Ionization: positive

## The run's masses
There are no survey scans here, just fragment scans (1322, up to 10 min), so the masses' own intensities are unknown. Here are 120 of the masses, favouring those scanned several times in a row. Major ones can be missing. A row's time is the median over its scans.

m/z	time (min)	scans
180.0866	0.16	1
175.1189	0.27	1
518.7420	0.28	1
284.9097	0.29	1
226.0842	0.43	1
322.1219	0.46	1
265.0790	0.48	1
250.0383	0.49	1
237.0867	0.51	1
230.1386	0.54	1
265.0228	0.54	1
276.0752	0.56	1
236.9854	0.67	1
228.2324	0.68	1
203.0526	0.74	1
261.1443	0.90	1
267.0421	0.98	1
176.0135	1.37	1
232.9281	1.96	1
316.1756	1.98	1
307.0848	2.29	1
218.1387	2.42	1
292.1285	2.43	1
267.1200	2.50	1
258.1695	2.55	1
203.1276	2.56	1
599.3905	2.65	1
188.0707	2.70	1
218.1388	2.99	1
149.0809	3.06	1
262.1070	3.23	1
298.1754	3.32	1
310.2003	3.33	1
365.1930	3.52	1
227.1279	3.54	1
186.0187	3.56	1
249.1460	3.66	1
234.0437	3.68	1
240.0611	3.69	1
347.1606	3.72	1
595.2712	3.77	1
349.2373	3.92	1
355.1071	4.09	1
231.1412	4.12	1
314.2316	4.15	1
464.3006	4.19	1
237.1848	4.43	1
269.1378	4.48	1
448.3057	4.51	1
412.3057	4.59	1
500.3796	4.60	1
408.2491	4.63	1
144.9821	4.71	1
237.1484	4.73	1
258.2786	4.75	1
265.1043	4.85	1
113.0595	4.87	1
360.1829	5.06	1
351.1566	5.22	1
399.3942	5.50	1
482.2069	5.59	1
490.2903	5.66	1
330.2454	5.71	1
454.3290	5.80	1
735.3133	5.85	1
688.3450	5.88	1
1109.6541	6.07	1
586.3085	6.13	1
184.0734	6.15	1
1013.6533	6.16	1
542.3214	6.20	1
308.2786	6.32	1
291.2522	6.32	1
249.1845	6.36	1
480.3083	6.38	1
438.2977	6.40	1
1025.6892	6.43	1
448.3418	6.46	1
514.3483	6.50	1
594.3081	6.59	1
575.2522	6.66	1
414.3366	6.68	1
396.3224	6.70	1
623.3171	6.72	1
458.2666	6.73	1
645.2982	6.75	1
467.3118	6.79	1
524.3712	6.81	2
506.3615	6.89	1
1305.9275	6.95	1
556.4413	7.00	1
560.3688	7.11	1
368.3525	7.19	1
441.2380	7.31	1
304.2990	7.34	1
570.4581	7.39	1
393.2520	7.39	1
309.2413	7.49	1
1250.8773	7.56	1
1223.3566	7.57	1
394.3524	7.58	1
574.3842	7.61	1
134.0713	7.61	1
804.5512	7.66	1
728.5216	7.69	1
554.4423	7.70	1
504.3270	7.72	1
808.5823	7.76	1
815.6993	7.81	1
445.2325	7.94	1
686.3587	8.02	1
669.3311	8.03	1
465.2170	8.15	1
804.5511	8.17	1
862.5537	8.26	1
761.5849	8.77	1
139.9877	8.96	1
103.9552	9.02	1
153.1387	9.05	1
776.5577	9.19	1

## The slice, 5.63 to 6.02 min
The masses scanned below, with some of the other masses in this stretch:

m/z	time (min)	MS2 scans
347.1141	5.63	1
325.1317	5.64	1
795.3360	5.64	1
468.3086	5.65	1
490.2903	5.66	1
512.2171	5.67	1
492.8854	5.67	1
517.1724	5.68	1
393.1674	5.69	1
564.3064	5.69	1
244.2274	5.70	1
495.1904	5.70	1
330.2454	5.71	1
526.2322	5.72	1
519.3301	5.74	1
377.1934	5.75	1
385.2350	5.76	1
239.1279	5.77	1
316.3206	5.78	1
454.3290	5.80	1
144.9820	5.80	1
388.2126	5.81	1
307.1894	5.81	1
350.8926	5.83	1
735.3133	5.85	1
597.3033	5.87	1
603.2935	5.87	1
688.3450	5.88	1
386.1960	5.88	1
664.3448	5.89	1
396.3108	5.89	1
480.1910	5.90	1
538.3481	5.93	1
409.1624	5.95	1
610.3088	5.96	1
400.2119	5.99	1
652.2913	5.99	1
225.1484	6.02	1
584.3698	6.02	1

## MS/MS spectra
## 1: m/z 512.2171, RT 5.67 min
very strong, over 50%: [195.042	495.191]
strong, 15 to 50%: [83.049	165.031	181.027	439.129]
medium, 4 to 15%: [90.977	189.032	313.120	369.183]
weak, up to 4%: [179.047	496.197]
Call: Precursor loses NH3 to 495.191. Candidate ion formulas, none certain: C21H40NO9P2+, score 0.68. Assuming C21H40NO9P2+: peaks explained: 495.191 C21H37O9P2+, 439.129 C17H29O9P2+, 369.183 C19H30O5P+, 313.120 C15H22O5P+, 195.042 C6H12O5P+, 189.032 C7H10O4P+, 181.027 C5H10O5P+, 165.031 C5H10O4P+, 83.049 C5H7O+.

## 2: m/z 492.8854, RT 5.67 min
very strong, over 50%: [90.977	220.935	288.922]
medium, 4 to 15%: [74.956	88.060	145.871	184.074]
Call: Likely inorganic or metal-containing ion.

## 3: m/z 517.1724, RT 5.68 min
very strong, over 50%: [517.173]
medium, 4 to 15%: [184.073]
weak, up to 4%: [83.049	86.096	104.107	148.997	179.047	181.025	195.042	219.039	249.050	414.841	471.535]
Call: Fragments with one fitting formula: 104.107 C5H14NO+, 86.096 C5H12N+, 83.049 C5H7O+.

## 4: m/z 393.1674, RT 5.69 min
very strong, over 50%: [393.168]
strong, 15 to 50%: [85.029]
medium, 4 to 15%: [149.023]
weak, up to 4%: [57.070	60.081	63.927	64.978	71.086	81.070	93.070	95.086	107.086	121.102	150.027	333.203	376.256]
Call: Tentative composition C22H26NaO5+. This ion alone may not settle the call.
Assigned peaks:
m/z 57.070 C4H9+
m/z 71.086 C5H11+
m/z 81.070 C6H9+
m/z 85.029 C4H5O2+
m/z 93.070 C7H9+
m/z 95.086 C7H11+
m/z 107.086 C8H11+
m/z 121.102 C9H13+
m/z 149.023 C8H5O3+
m/z 393.168 C22H26NaO5+ (precursor)

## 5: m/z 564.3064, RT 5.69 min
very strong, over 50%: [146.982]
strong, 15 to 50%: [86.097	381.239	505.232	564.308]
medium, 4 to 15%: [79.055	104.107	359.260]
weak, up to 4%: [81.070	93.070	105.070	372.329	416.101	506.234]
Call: Probably LPC 20:5, C28H48NO7P, as [M+Na]+.
Assigned peaks:
m/z 79.055 C6H7+
m/z 86.097 C5H12N+
m/z 104.107 C5H14NO+
m/z 146.982 C2H5NaO4P+
m/z 359.260 C26H33N+•
m/z 505.232 C25H39NaO7P+ (loss of C3H9N)
m/z 564.308 C28H48NNaO7P+ (precursor)

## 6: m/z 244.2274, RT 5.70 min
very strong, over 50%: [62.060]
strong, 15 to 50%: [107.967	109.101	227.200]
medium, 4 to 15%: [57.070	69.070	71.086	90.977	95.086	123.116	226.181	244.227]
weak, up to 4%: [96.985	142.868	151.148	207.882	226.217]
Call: [M+H]+ of NAE 12:0, C14H29NO2 (rule-based lipid annotation).
Assigned peaks:
m/z 57.070 C4H9+
m/z 62.060 C2H8NO+
m/z 69.070 C5H9+
m/z 71.086 C5H11+
m/z 95.086 C7H11+
m/z 109.101 C8H13+
m/z 123.116 C9H15+
m/z 227.200 C14H27O2+ (loss of NH3)
m/z 244.227 C14H30NO2+ (precursor)

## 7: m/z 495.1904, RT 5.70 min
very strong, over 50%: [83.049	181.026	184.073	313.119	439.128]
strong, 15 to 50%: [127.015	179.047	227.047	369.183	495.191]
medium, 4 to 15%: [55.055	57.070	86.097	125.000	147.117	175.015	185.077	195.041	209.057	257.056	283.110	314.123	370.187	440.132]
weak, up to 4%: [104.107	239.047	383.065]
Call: Precursor loses C4H8 to 439.128. Fragments with one fitting formula: 147.117 C11H15+, 86.097 C5H12N+, 83.049 C5H7O+, 57.070 C4H9+, 55.055 C4H7+.

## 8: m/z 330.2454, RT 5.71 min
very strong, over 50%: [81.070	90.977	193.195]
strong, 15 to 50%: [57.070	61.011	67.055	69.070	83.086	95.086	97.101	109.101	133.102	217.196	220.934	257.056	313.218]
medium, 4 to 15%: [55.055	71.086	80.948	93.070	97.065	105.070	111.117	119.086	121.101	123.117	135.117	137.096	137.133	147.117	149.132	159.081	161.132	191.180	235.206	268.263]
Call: Precursor loses NH3 to 313.218. Fragments with one fitting formula: 137.133 C10H17+, 123.117 C9H15+, 121.101 C9H13+, 119.086 C9H11+, 111.117 C8H15+, 109.101 C8H13+, 105.070 C8H9+, 97.101 C7H13+, 95.086 C7H11+, 93.070 C7H9+, 83.086 C6H11+, 81.070 C6H9+, 71.086 C5H11+, 69.070 C5H9+, 67.055 C5H7+, 57.070 C4H9+, 55.055 C4H7+.

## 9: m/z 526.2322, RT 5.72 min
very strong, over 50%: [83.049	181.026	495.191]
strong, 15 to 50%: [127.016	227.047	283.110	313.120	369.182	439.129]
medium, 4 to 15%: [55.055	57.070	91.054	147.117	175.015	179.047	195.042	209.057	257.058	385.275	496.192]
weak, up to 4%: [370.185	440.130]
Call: Precursor loses CH5N to 495.191. Fragments with one fitting formula: 91.054 C7H7+, 83.049 C5H7O+, 57.070 C4H9+. Candidate ion formulas, none certain: C22H42NO9P2+, score 0.17.

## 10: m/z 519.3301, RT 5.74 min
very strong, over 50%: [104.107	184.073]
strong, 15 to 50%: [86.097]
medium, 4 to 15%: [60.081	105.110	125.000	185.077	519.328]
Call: Fragments with one fitting formula: 104.107 C5H14NO+, 86.097 C5H12N+, 60.081 C3H10N+.

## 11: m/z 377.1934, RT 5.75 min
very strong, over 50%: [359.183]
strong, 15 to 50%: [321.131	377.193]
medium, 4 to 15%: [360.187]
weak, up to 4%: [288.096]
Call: Tentative composition C19H30NaO6+.
Assigned peaks:
m/z 321.131 C15H22NaO6+ (loss of C4H8)
m/z 359.183 C19H28NaO5+ (loss of H2O)
m/z 377.193 C19H30NaO6+ (precursor)
Possible structures for C19H30O6 [M+Na]+ (probability):
3,4-dibutoxy-2-butyl-5,6-dihydroxybenzoic acid, CCCCOc1c(O)c(O)c(C(=O)O)c(CCCC)c1OCCCC: 0.14
something else: 0.86

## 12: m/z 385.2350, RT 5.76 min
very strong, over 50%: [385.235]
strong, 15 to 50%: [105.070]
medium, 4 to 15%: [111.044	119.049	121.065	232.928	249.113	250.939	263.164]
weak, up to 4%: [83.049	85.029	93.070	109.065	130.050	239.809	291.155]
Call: Tentative composition C22H34NaO4+. This scan alone may not settle the call.
Assigned peaks:
m/z 83.049 C5H7O+
m/z 105.070 C8H9+
m/z 111.044 C6H7O2+
m/z 119.049 C8H7O+
m/z 121.065 C8H9O+
m/z 249.113 C14H17O4+
m/z 263.164 C16H23O3+
m/z 385.235 C22H34NaO4+ (precursor)

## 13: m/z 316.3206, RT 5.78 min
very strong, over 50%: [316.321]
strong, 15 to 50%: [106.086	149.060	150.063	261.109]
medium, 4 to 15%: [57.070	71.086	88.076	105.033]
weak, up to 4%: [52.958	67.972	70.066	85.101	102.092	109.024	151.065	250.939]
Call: The ion is C19H42NO2+.

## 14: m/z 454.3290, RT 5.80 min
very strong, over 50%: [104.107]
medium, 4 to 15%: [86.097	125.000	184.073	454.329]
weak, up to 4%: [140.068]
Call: Probably LPC O-14:0, C22H48NO6P, as [M+H]+.
Assigned peaks:
m/z 86.097 C5H12N+
m/z 104.107 C5H14NO+
m/z 125.000 C2H6O4P+
m/z 184.073 C5H15NO4P+
m/z 454.329 C22H49NO6P+ (precursor)

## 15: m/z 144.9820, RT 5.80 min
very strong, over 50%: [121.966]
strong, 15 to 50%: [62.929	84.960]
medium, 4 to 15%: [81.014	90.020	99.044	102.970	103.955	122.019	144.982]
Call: Likely inorganic or metal-containing ion.

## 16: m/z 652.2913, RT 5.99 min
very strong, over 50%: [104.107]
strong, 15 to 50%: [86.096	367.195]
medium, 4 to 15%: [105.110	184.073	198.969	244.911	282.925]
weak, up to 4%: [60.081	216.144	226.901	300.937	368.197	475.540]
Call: Fragments with one fitting formula: 104.107 C5H14NO+, 86.096 C5H12N+.

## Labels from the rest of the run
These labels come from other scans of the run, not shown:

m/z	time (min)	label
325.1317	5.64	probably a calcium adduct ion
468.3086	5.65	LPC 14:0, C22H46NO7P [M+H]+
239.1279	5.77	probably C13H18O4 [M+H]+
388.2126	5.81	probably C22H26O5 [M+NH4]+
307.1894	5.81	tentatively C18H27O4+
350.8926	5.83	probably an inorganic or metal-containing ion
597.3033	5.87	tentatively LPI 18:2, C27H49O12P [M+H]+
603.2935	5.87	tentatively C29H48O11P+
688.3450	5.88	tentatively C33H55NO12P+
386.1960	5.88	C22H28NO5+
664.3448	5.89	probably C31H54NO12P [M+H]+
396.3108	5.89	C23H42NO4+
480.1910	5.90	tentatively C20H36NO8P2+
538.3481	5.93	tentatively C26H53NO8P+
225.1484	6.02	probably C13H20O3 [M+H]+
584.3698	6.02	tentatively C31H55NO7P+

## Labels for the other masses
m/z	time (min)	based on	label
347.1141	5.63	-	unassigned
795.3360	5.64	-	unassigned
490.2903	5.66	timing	probably [M+Na]+ of the molecule that gives 468.3086 (LPC 14:0)
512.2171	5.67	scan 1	unassigned
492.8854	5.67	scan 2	probably an inorganic or metal-containing ion
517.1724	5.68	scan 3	unassigned
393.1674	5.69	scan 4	tentatively C22H26NaO5+
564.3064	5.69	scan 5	likely LPC 20:5, C28H48NO7P [M+Na]+
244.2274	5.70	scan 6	NAE 12:0, C14H29NO2 [M+H]+
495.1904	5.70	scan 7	unassigned
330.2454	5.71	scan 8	unassigned
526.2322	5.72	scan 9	unassigned
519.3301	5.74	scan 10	unassigned
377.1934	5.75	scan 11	tentatively C19H30NaO6+
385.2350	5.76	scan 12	tentatively C22H34NaO4+
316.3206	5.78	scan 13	probably C19H42NO2+
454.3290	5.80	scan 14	likely LPC O-14:0, C22H48NO6P [M+H]+
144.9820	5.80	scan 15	probably an inorganic or metal-containing ion
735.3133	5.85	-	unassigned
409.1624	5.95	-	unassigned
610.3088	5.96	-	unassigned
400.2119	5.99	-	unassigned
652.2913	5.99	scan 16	unassigned

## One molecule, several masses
- At 5.65 min, 2 masses probably come from one molecule, LPC 14:0 (C22H46NO7P): 468.3086 [M+H]+ and 490.2903 [M+Na]+.